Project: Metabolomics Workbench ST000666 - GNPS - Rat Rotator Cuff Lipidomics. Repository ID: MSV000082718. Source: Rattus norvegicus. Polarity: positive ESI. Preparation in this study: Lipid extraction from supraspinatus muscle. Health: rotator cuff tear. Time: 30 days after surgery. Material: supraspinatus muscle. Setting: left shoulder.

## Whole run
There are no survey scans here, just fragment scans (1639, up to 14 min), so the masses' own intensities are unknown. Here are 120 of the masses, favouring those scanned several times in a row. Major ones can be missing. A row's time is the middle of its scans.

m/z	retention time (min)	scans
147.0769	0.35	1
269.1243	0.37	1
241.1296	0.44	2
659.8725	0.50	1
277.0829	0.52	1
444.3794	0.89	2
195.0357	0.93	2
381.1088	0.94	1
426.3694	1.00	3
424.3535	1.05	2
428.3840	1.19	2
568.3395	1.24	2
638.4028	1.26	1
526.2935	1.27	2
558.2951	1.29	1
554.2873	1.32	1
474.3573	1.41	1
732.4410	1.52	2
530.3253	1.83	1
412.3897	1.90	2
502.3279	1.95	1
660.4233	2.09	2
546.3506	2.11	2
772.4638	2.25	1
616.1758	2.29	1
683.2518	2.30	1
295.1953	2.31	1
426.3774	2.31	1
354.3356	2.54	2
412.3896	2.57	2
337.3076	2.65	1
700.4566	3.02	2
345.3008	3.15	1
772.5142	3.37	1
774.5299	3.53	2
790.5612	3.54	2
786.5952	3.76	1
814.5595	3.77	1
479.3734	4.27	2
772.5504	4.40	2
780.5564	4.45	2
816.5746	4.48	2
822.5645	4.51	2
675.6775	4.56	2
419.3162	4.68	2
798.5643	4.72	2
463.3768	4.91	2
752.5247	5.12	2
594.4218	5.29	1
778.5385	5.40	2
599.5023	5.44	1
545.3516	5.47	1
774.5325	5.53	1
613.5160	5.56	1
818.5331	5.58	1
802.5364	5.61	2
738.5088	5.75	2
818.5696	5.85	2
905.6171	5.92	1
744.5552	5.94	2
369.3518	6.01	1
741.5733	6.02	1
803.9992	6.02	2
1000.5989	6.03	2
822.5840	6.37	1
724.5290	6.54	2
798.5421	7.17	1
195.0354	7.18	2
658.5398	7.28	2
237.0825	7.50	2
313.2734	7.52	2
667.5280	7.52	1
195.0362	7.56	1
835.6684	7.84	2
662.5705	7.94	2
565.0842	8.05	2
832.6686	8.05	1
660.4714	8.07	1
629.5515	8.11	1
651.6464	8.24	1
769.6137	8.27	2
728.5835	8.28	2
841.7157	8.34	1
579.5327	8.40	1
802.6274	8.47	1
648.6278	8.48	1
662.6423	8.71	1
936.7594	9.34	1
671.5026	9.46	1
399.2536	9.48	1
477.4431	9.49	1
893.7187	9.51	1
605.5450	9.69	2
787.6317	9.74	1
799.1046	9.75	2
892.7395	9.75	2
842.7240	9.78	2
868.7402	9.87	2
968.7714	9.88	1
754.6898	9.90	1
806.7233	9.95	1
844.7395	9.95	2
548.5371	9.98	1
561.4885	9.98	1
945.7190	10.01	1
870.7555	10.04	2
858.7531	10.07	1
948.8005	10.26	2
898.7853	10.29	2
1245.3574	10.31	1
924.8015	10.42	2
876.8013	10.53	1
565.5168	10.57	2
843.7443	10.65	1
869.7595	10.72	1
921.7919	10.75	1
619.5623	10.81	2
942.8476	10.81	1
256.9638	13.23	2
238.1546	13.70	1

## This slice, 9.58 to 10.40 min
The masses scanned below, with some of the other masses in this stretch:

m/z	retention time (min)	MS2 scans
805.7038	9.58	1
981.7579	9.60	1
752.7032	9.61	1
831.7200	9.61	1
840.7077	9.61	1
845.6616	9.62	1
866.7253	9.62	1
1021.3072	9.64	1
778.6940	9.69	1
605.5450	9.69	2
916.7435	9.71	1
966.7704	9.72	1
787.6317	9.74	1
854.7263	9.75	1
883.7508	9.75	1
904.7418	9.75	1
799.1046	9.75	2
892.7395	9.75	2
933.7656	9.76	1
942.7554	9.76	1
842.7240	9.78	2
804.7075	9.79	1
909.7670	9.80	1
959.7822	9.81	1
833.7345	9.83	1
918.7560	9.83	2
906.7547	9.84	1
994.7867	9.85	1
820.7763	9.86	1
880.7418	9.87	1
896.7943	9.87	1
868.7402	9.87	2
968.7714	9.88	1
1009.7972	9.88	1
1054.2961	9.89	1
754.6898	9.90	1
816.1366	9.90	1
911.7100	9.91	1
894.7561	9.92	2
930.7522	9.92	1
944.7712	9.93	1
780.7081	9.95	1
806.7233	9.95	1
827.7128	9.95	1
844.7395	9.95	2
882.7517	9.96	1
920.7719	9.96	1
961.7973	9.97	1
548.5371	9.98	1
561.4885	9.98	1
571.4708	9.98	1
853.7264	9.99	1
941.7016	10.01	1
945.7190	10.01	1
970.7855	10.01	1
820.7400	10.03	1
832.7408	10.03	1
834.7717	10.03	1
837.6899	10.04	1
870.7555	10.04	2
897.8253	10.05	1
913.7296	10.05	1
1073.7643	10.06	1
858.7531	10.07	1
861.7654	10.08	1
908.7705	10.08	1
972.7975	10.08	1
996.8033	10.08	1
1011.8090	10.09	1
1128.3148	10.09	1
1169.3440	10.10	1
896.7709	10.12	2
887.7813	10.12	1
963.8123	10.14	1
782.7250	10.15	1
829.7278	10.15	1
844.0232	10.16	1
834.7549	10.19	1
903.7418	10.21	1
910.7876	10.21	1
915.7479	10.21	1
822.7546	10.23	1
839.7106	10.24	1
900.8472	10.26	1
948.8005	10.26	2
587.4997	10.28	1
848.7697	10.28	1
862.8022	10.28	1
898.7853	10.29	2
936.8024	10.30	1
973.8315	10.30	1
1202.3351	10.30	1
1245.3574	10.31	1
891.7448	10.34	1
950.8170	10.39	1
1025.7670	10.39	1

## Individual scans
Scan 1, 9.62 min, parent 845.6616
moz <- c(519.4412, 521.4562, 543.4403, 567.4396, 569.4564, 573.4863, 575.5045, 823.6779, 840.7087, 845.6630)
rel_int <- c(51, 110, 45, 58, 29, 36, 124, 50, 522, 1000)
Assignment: Best ion formula, uncertain: C53H90NaO6+.

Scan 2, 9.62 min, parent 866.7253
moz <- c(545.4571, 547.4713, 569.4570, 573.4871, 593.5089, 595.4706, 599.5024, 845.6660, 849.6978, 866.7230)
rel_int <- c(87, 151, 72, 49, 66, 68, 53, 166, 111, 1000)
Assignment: Composition C55H96NO6+; not identified further. Class: Glycerolipids.
Peak formulas, by exact mass: 866.7230 = C55H96NO6+ (precursor); 849.6978 = C55H93O6+; 599.5024 = C39H67O4+; 595.4706 = C39H63O4+; 573.4871 = C37H65O4+; 569.4570 = C37H61O4+; 547.4713 = C35H63O4+; 545.4571 = C35H61O4+

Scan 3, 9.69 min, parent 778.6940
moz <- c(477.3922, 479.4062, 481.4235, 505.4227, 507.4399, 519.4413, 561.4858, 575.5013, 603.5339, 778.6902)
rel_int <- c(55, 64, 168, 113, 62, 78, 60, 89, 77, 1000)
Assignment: [M+NH4]+ of TG 45:2, C48H88O6 (rule-based lipid annotation). Sum composition; the individual chains are not resolved.
Peak formulas, by exact mass: 778.6902 = C48H92NO6+ (precursor); 603.5339 = C39H71O4+; 575.5013 = C37H67O4+; 561.4858 = C36H65O4+; 519.4413 = C33H59O4+; 507.4399 = C32H59O4+; 505.4227 = C32H57O4+; 481.4235 = C30H57O4+; 477.3922 = C30H53O4+

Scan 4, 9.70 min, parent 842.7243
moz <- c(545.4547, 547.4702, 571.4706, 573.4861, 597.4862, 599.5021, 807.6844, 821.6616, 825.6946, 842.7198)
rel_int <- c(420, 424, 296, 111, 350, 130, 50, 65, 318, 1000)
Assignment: Lipid: TG 50:5 (C53H92O6, [M+NH4]+). Sum composition; the individual chains are not resolved.
Peak formulas, by exact mass: 842.7198 = C53H96NO6+ (precursor); 825.6946 = C53H93O6+; 807.6844 = C53H91O5+; 599.5021 = C39H67O4+; 597.4862 = C39H65O4+; 573.4861 = C37H65O4+; 571.4706 = C37H63O4+; 547.4702 = C35H63O4+; 545.4547 = C35H61O4+

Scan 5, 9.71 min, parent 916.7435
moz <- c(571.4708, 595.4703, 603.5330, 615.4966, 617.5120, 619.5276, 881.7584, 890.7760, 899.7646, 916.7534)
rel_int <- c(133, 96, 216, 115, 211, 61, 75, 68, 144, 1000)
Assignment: triacylglycerol; TG 56:10; C59H94O6; [M+NH4]+. Only the total of carbons and double bonds is known.
Peak formulas, by exact mass: 619.5276 = C39H71O5+; 617.5120 = C39H69O5+; 615.4966 = C39H67O5+; 603.5330 = C39H71O4+; 595.4703 = C39H63O4+; 571.4708 = C37H63O4+

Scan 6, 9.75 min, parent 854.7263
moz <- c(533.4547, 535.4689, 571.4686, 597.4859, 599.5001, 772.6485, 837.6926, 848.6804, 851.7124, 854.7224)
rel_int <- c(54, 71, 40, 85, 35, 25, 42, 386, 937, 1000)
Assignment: Best ion formula, uncertain: C54H96NO6+. Some main peaks are unassigned, so the spectrum may be mixed.

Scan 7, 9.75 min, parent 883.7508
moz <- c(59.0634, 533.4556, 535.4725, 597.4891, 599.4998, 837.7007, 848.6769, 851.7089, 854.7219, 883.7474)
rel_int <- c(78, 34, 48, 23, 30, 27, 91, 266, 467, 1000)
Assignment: Composition C55H99N2O6+; not identified further. Another ion of the same compound would help confirm this.
Peak formulas, by exact mass: 883.7474 = C55H99N2O6+ (precursor); 854.7219 = C54H96NO6+; 837.7007 = C54H93O6+; 599.4998 = C34H67N2O6+; 597.4891 = C39H65O4+; 535.4725 = C34H63O4+

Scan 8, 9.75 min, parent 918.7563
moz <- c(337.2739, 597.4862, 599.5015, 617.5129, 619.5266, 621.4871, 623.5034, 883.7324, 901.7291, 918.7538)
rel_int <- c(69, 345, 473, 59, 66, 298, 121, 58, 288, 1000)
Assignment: triacylglycerol; TG 56:9; C59H96O6; [M+NH4]+. Sum composition; the individual chains are not resolved.
Peak formulas, by exact mass: 918.7538 = C59H100NO6+ (precursor); 901.7291 = C59H97O6+; 623.5034 = C41H67O4+; 621.4871 = C41H65O4+; 619.5266 = C39H71O5+; 617.5129 = C39H69O5+; 599.5015 = C39H67O4+; 597.4862 = C39H65O4+; 337.2739 = C21H37O3+

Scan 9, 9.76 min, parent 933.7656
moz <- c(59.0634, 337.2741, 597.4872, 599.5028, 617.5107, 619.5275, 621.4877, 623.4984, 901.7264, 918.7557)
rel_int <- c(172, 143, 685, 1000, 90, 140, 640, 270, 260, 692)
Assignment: Best ion formula, uncertain: C59H101N2O6+. Another ion of the same compound would help confirm this.
Peak formulas, by exact mass: 623.4984 = C36H67N2O6+; 621.4877 = C41H65O4+; 619.5275 = C39H71O5+; 617.5107 = C39H69O5+; 337.2741 = C21H37O3+

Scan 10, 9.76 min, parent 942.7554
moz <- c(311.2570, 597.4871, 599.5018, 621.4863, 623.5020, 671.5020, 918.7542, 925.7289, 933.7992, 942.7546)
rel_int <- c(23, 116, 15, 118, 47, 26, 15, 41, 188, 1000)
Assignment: Lipid: TG 58:11 (C61H96O6, [M+NH4]+).
Peak formulas, by exact mass: 942.7546 = C61H100NO6+ (precursor); 925.7289 = C61H97O6+; 671.5020 = C45H67O4+; 623.5020 = C41H67O4+; 621.4863 = C41H65O4+; 599.5018 = C39H67O4+; 597.4871 = C39H65O4+; 311.2570 = C19H35O3+

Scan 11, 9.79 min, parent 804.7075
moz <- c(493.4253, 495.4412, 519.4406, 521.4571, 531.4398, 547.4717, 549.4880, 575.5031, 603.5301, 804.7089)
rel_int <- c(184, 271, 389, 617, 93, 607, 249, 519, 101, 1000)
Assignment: Lipid: TG 47:3 (C50H90O6, [M+NH4]+). Only the total of carbons and double bonds is known.
Peak formulas, by exact mass: 804.7089 = C50H94NO6+ (precursor); 575.5031 = C37H67O4+; 549.4880 = C35H65O4+; 547.4717 = C35H63O4+; 531.4398 = C34H59O4+; 521.4571 = C33H61O4+; 519.4406 = C33H59O4+; 495.4412 = C31H59O4+; 493.4253 = C31H57O4+

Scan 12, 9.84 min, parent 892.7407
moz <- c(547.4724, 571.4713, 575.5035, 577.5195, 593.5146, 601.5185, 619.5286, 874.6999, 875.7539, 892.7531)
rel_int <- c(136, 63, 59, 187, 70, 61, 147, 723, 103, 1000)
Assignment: Likely formula C57H94O6 ([M+NH4]+, ion C57H98NO6+). Class: Glycerolipids.
Peak formulas, by exact mass: 874.6999 = C57H94O6+•; 619.5286 = C39H71O5+; 601.5185 = C39H69O4+; 593.5146 = C37H69O5+; 577.5195 = C37H69O4+; 575.5035 = C37H67O4+; 571.4713 = C37H63O4+; 547.4724 = C35H63O4+

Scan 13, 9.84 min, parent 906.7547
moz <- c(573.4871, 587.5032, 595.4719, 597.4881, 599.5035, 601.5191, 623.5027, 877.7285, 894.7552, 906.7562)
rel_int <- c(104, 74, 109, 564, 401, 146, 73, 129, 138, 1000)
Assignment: Best ion formula, uncertain: C58H100NO6+. Class: Glycerolipids.
Peak formulas, by exact mass: 906.7562 = C58H100NO6+ (precursor); 877.7285 = C57H97O6+; 623.5027 = C41H67O4+; 601.5191 = C39H69O4+; 599.5035 = C39H67O4+; 597.4881 = C39H65O4+; 595.4719 = C39H63O4+; 587.5032 = C38H67O4+; 573.4871 = C37H65O4+

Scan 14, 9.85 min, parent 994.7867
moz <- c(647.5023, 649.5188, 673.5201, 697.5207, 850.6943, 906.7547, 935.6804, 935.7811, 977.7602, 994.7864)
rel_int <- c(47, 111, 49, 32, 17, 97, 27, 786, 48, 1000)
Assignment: Best ion formula, uncertain: C65H104NO6+.
Peak formulas, by exact mass: 994.7864 = C65H104NO6+ (precursor); 977.7602 = C65H101O6+; 935.7811 = C64H103O4+; 906.7547 = C58H100NO6+; 697.5207 = C47H69O4+; 673.5201 = C45H69O4+; 649.5188 = C43H69O4+; 647.5023 = C43H67O4+

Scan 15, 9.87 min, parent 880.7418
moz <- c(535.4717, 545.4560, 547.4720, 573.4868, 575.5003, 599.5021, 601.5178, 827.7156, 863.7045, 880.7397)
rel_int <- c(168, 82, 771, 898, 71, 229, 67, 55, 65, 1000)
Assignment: [M+NH4]+ of TG 53:7, C56H94O6 (rule-based lipid annotation).
Peak formulas, by exact mass: 880.7397 = C56H98NO6+ (precursor); 601.5178 = C39H69O4+; 599.5021 = C39H67O4+; 575.5003 = C37H67O4+; 573.4868 = C37H65O4+; 547.4720 = C35H63O4+; 545.4560 = C35H61O4+; 535.4717 = C34H63O4+

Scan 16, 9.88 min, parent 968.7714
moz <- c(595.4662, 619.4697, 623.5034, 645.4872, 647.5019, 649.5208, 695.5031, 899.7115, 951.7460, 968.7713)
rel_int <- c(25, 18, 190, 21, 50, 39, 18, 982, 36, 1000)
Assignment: Best ion formula, uncertain: C63H102NO6+.
Peak formulas, by exact mass: 968.7713 = C63H102NO6+ (precursor); 899.7115 = C59H95O6+; 647.5019 = C43H67O4+; 623.5034 = C41H67O4+

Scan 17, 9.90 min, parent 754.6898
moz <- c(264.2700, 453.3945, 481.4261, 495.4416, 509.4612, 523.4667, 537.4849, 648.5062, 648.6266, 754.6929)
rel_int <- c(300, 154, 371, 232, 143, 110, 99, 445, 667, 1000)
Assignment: Composition C46H92NO6+; not identified further. Class: Glycerolipids.
Peak formulas, by exact mass: 754.6929 = C46H92NO6+ (precursor); 648.6266 = C42H82NO3+; 537.4849 = C34H65O4+; 495.4416 = C31H59O4+; 481.4261 = C30H57O4+; 453.3945 = C28H53O4+; 264.2700 = C18H34N+

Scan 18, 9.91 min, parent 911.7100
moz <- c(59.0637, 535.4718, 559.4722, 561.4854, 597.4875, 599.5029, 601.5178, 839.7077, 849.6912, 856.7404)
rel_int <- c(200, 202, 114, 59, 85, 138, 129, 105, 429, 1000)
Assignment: Composition C58H96NaO6+; not identified further. Another ion of the same compound would help confirm this.

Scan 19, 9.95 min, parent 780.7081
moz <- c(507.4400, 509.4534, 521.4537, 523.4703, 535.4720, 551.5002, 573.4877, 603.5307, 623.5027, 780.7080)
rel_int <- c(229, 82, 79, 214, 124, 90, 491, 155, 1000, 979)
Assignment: [M+NH4]+ of TG 45:1, C48H90O6 (rule-based lipid annotation). Sum composition; the individual chains are not resolved.
Peak formulas, by exact mass: 780.7080 = C48H94NO6+ (precursor); 551.5002 = C35H67O4+; 535.4720 = C34H63O4+; 523.4703 = C33H63O4+; 521.4537 = C33H61O4+; 507.4400 = C32H59O4+

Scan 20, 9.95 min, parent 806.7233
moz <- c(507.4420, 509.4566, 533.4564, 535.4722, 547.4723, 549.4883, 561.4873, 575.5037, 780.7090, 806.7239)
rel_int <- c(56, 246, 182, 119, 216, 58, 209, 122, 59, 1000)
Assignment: Composition C50H96NO6+; not identified further.
Peak formulas, by exact mass: 806.7239 = C50H96NO6+ (precursor); 780.7090 = C48H94NO6+; 575.5037 = C37H67O4+; 561.4873 = C36H65O4+; 549.4883 = C35H65O4+; 547.4723 = C35H63O4+; 535.4722 = C34H63O4+; 533.4564 = C34H61O4+; 509.4566 = C32H61O4+; 507.4420 = C32H59O4+

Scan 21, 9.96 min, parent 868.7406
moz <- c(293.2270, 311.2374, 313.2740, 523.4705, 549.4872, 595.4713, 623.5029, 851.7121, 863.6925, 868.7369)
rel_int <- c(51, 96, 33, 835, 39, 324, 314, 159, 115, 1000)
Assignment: Lipid: TG 52:6 (C55H94O6, [M+NH4]+). Sum composition; the individual chains are not resolved.
Peak formulas, by exact mass: 868.7369 = C55H98NO6+ (precursor); 851.7121 = C55H95O6+; 623.5029 = C41H67O4+; 595.4713 = C39H63O4+; 549.4872 = C35H65O4+; 523.4705 = C33H63O4+; 311.2374 = C22H31O+; 293.2270 = C22H29+

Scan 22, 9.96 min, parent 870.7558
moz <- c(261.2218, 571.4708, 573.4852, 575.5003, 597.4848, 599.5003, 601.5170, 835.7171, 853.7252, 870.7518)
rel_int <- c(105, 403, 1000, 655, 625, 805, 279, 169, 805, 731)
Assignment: Lipid: TG 52:5 (C55H96O6, [M+NH4]+). Only the total of carbons and double bonds is known.
Peak formulas, by exact mass: 870.7518 = C55H100NO6+ (precursor); 853.7252 = C55H97O6+; 835.7171 = C55H95O5+; 601.5170 = C39H69O4+; 599.5003 = C39H67O4+; 597.4848 = C39H65O4+; 575.5003 = C37H67O4+; 573.4852 = C37H65O4+; 571.4708 = C37H63O4+; 261.2218 = C18H29O+

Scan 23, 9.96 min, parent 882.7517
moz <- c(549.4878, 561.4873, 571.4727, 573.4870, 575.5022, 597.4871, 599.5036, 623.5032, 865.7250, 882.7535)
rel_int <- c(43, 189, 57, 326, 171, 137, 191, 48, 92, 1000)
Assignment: triacylglycerol; TG 53:6; C56H96O6; [M+NH4]+. Only the total of carbons and double bonds is known.
Peak formulas, by exact mass: 882.7535 = C56H100NO6+ (precursor); 865.7250 = C56H97O6+; 623.5032 = C41H67O4+; 599.5036 = C39H67O4+; 597.4871 = C39H65O4+; 575.5022 = C37H67O4+; 573.4870 = C37H65O4+; 571.4727 = C37H63O4+; 561.4873 = C36H65O4+; 549.4878 = C35H65O4+

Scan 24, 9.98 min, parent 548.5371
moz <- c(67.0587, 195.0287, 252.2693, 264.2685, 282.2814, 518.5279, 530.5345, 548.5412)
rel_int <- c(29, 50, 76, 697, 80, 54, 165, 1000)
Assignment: Composition C36H70NO2+; not identified further. Class: Sphingolipids.
Peak formulas, by exact mass: 548.5412 = C36H70NO2+ (precursor); 518.5279 = C35H68NO+; 264.2685 = C18H34N+; 252.2693 = C17H34N+

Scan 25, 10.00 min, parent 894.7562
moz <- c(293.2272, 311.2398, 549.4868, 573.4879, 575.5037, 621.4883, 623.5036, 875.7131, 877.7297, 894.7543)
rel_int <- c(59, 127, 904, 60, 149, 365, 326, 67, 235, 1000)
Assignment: triacylglycerol; TG 54:7; C57H96O6; [M+NH4]+. Sum composition; the individual chains are not resolved.
Peak formulas, by exact mass: 894.7543 = C57H100NO6+ (precursor); 877.7297 = C57H97O6+; 623.5036 = C41H67O4+; 621.4883 = C41H65O4+; 575.5037 = C37H67O4+; 573.4879 = C37H65O4+; 549.4868 = C35H65O4+; 293.2272 = C22H29+

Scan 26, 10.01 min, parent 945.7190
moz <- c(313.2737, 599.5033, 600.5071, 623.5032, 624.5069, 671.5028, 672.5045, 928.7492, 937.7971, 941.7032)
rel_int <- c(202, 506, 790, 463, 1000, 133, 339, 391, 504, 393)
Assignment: Best ion formula, uncertain: C58H98NaO8+. Another ion of the same compound would help confirm this.
Peak formulas, by exact mass: 671.5028 = C43H68NaO4+; 624.5069 = C39H69NaO4+•; 313.2737 = C19H37O3+

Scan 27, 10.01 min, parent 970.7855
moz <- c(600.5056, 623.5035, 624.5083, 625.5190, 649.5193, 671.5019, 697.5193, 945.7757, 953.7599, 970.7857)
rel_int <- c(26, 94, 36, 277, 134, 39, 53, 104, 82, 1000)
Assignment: Composition C63H104NO6+; not identified further. Class: Glycerolipids.
Peak formulas, by exact mass: 970.7857 = C63H104NO6+ (precursor); 953.7599 = C63H101O6+; 945.7757 = C61H103NO6+•; 697.5193 = C47H69O4+; 671.5019 = C45H67O4+; 649.5193 = C43H69O4+; 625.5190 = C41H69O4+; 623.5035 = C41H67O4+

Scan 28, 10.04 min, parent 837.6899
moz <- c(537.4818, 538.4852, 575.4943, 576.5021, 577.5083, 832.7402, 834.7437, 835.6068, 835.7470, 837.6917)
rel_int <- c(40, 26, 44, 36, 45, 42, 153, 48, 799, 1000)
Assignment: Best ion formula, uncertain: C52H94NaO6+. A better scan would help confirm this.

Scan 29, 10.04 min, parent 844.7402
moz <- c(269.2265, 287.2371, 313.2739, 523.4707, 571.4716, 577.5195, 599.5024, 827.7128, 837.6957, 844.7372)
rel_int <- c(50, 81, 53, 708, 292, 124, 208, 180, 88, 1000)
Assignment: [M+NH4]+ of TG 50:4, C53H94O6 (rule-based lipid annotation). Only the total of carbons and double bonds is known.
Peak formulas, by exact mass: 844.7372 = C53H98NO6+ (precursor); 827.7128 = C53H95O6+; 599.5024 = C39H67O4+; 577.5195 = C37H69O4+; 571.4716 = C37H63O4+; 523.4707 = C33H63O4+; 313.2739 = C19H37O3+; 287.2371 = C20H31O+; 269.2265 = C20H29+

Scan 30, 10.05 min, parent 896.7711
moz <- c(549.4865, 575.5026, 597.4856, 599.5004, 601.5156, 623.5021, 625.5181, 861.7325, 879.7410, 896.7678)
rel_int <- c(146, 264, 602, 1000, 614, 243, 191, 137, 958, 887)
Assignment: Level 3: TG 54:6 | C57H98O6 | [M+NH4]+.
Peak formulas, by exact mass: 896.7678 = C57H102NO6+ (precursor); 879.7410 = C57H99O6+; 861.7325 = C57H97O5+; 625.5181 = C41H69O4+; 623.5021 = C41H67O4+; 601.5156 = C39H69O4+; 599.5004 = C39H67O4+; 597.4856 = C39H65O4+; 575.5026 = C37H67O4+; 549.4865 = C35H65O4+

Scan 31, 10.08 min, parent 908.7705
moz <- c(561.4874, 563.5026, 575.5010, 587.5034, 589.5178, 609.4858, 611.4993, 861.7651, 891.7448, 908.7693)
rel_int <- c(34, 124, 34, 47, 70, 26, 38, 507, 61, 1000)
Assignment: Best ion formula, uncertain: C58H102NO6+.

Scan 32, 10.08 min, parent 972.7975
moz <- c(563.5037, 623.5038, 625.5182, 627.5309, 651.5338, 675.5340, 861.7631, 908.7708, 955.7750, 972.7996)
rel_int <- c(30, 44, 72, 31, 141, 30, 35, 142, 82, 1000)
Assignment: Composition C63H106NO6+; not identified further. Class: Glycerolipids.
Peak formulas, by exact mass: 972.7996 = C63H106NO6+ (precursor); 955.7750 = C63H103O6+; 908.7708 = C58H102NO6+; 675.5340 = C45H71O4+; 651.5338 = C43H71O4+; 625.5182 = C41H69O4+; 623.5038 = C41H67O4+; 563.5037 = C36H67O4+

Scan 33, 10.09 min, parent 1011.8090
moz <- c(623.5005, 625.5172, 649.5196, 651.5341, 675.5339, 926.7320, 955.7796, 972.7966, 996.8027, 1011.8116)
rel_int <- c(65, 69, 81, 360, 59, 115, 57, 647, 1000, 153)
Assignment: Best ion formula, uncertain: C65H107N2O6+. Another ion of the same compound would help confirm this.
Peak formulas, by exact mass: 1011.8116 = C65H107N2O6+ (precursor); 972.7966 = C63H106NO6+; 955.7796 = C63H103O6+; 926.7320 = C61H98O6+•; 649.5196 = C43H69O4+

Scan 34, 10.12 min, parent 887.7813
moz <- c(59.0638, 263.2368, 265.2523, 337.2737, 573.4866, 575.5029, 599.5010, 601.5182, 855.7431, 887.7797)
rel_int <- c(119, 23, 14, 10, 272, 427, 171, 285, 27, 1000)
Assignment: Composition C55H103N2O6+; not identified further. Another ion of the same compound would help confirm this.
Peak formulas, by exact mass: 887.7797 = C55H103N2O6+ (precursor); 575.5029 = C37H67O4+; 263.2368 = C18H31O+

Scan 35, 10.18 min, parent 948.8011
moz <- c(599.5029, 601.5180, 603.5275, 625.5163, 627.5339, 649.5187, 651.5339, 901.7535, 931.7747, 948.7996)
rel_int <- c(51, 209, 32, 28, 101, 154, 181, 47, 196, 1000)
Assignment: Composition C61H106NO6+; not identified further.
Peak formulas, by exact mass: 948.7996 = C61H106NO6+ (precursor); 931.7747 = C61H103O6+; 901.7535 = C59H99NO5+•; 651.5339 = C43H71O4+; 649.5187 = C43H69O4+; 627.5339 = C41H71O4+; 625.5163 = C41H69O4+; 601.5180 = C39H69O4+; 599.5029 = C39H67O4+

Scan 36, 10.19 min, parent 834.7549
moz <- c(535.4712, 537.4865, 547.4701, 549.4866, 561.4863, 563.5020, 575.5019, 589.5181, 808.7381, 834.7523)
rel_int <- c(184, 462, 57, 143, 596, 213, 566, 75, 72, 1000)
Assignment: Level 3: TG 49:2 | C52H96O6 | [M+NH4]+.
Peak formulas, by exact mass: 834.7523 = C52H100NO6+ (precursor); 808.7381 = C50H98NO6+; 589.5181 = C38H69O4+; 575.5019 = C37H67O4+; 563.5020 = C36H67O4+; 561.4863 = C36H65O4+; 549.4866 = C35H65O4+; 547.4701 = C35H63O4+; 537.4865 = C34H65O4+; 535.4712 = C34H63O4+

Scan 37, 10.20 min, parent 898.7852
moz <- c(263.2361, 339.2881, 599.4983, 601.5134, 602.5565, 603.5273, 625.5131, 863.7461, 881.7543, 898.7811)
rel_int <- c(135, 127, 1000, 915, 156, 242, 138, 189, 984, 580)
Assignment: triacylglycerol; TG 54:5; C57H100O6; [M+NH4]+.
Peak formulas, by exact mass: 898.7811 = C57H104NO6+ (precursor); 881.7543 = C57H101O6+; 863.7461 = C57H99O5+; 339.2881 = C21H39O3+; 263.2361 = C18H31O+

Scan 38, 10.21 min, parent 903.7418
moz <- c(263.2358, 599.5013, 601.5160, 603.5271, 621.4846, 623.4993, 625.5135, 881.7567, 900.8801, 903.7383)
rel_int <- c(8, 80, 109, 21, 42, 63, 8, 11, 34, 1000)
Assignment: Elutes with scan 37, and together they fit one molecule, C57H100O6, as [M+NH4]+ there and [M+Na]+ here. That would make the ion C57H100NaO6+.
Peak formulas, by exact mass: 903.7383 = C57H100NaO6+ (precursor); 625.5135 = C39H70NaO4+; 623.4993 = C39H68NaO4+

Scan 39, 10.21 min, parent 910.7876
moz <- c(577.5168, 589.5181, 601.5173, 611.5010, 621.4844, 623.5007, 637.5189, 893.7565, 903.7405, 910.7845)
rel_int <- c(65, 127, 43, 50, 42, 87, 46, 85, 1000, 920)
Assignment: Composition C58H104NO6+; not identified further.

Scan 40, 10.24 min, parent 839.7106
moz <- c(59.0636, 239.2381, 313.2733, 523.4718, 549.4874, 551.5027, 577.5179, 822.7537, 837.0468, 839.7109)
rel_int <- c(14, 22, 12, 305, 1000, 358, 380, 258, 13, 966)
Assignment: Appears at about the same time as scan 36, and together they fit one molecule, C52H96O6, as [M+NH4]+ there and [M+Na]+ here. That would make the ion C52H96NaO6+.

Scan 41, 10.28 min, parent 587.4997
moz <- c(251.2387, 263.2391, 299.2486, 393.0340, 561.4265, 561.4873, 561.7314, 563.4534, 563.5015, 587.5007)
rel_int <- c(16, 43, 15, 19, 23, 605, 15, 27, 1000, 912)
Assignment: Best ion formula, uncertain: C36H68NaO4+.

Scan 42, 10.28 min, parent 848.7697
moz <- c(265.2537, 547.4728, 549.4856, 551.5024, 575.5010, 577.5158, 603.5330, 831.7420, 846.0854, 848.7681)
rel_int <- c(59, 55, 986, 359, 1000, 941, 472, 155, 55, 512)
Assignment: [M+NH4]+ of TG 50:2, C53H98O6 (rule-based lipid annotation). Sum composition; the individual chains are not resolved.
Peak formulas, by exact mass: 848.7681 = C53H102NO6+ (precursor); 831.7420 = C53H99O6+; 603.5330 = C39H71O4+; 577.5158 = C37H69O4+; 575.5010 = C37H67O4+; 551.5024 = C35H67O4+; 549.4856 = C35H65O4+; 547.4728 = C35H63O4+; 265.2537 = C18H33O+

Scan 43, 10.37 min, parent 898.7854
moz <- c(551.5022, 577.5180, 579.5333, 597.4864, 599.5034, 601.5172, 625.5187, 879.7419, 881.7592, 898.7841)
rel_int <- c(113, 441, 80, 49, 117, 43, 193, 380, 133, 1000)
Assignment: Level 3: TG 54:5 | C57H100O6 | [M+NH4]+.
Peak formulas, by exact mass: 898.7841 = C57H104NO6+ (precursor); 881.7592 = C57H101O6+; 625.5187 = C41H69O4+; 601.5172 = C39H69O4+; 599.5034 = C39H67O4+; 597.4864 = C39H65O4+; 579.5333 = C37H71O4+; 577.5180 = C37H69O4+; 551.5022 = C35H67O4+

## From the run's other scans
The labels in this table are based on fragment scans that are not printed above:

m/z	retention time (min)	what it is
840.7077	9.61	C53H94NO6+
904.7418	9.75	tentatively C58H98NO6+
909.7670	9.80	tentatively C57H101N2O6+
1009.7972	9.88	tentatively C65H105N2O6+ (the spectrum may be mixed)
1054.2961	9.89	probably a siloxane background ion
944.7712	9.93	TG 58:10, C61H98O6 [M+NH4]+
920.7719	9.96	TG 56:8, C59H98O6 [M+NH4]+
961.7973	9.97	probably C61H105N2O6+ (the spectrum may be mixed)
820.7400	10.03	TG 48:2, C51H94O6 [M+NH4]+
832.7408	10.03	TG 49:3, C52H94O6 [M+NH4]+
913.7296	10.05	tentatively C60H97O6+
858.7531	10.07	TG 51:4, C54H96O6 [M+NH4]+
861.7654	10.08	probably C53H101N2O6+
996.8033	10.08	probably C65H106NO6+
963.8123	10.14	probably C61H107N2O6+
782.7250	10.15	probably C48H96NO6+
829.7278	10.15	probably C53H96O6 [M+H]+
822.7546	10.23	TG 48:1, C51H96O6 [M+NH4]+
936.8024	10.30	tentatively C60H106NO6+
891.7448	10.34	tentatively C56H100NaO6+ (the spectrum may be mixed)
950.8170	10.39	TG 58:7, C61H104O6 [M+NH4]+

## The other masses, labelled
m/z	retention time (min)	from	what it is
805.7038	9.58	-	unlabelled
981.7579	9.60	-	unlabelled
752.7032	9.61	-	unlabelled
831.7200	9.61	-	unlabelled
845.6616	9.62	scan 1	tentatively C53H90NaO6+
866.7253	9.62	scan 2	C55H96NO6+
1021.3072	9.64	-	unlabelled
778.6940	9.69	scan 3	TG 45:2, C48H88O6 [M+NH4]+
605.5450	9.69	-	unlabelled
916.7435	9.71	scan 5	TG 56:10, C59H94O6 [M+NH4]+
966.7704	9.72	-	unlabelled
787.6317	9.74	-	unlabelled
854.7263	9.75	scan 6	tentatively C54H96NO6+ (the spectrum may be mixed)
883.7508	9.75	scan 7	probably C55H99N2O6+
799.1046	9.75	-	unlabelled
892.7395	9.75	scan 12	probably C57H94O6 [M+NH4]+
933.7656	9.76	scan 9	tentatively C59H101N2O6+
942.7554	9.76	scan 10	TG 58:11, C61H96O6 [M+NH4]+
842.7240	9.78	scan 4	TG 50:5, C53H92O6 [M+NH4]+
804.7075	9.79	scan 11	TG 47:3, C50H90O6 [M+NH4]+
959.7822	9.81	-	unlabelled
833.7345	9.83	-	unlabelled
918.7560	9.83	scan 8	TG 56:9, C59H96O6 [M+NH4]+
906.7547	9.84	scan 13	tentatively C58H100NO6+
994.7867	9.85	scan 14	tentatively C65H104NO6+
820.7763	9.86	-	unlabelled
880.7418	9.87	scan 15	TG 53:7, C56H94O6 [M+NH4]+
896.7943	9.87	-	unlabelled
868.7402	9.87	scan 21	TG 52:6, C55H94O6 [M+NH4]+
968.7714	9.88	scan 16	tentatively C63H102NO6+
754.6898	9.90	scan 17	C46H92NO6+
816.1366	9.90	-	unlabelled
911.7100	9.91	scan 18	probably C58H96NaO6+
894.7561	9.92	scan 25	TG 54:7, C57H96O6 [M+NH4]+
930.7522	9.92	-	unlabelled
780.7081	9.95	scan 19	TG 45:1, C48H90O6 [M+NH4]+
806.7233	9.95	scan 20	C50H96NO6+
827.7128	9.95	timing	probably [M+H]+ of the molecule that gives 844.7395 (TG 50:4)
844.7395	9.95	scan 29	TG 50:4, C53H94O6 [M+NH4]+
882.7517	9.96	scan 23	TG 53:6, C56H96O6 [M+NH4]+
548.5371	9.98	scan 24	C36H70NO2+
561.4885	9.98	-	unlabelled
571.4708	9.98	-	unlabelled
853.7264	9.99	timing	probably [M+H]+ of the molecule that gives 870.7555 (TG 52:5)
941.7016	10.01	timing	probably [M+K]+ of the molecule that gives 920.7719 (TG 56:8)
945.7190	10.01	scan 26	tentatively C58H98NaO8+
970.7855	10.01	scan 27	C63H104NO6+
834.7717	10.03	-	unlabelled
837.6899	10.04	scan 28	tentatively C52H94NaO6+
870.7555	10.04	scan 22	TG 52:5, C55H96O6 [M+NH4]+
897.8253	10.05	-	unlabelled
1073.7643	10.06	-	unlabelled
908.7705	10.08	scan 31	tentatively C58H102NO6+
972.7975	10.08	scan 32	C63H106NO6+
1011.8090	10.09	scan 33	tentatively C65H107N2O6+
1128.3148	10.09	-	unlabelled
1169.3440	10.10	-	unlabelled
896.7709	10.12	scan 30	TG 54:6, C57H98O6 [M+NH4]+
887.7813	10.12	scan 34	probably C55H103N2O6+
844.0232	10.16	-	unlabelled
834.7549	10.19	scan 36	TG 49:2, C52H96O6 [M+NH4]+
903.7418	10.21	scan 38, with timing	probably [M+Na]+ of the molecule that gives 898.7853 (TG 54:5)
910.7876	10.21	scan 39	probably C58H104NO6+
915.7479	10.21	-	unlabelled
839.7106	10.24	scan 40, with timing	probably [M+Na]+ of the molecule that gives 834.7549 (TG 49:2)
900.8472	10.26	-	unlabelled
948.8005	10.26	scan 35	C61H106NO6+
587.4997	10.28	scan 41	tentatively C36H68NaO4+
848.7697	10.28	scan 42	TG 50:2, C53H98O6 [M+NH4]+
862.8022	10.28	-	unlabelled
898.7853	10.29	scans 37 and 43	TG 54:5, C57H100O6 [M+NH4]+
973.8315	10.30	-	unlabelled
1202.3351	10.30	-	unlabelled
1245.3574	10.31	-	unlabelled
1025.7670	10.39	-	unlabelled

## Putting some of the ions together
- At 9.95 min, 2 masses probably come from one molecule, TG 50:4 (C53H94O6): 844.7395 [M+NH4]+ and 827.7128 [M+H]+.
- At 9.96 min, 2 masses probably come from one molecule, TG 56:8 (C59H98O6): 920.7719 [M+NH4]+ and 941.7016 [M+K]+.
- At 10.04 min, 2 masses probably come from one molecule, TG 52:5 (C55H96O6): 870.7555 [M+NH4]+ and 853.7264 [M+H]+.
- At 10.19 min, 2 masses probably come from one molecule, TG 49:2 (C52H96O6): 834.7549 [M+NH4]+ and 839.7106 [M+Na]+.
- At 10.29 min, 2 masses probably come from one molecule, TG 54:5 (C57H100O6): 898.7853 [M+NH4]+ and 903.7418 [M+Na]+.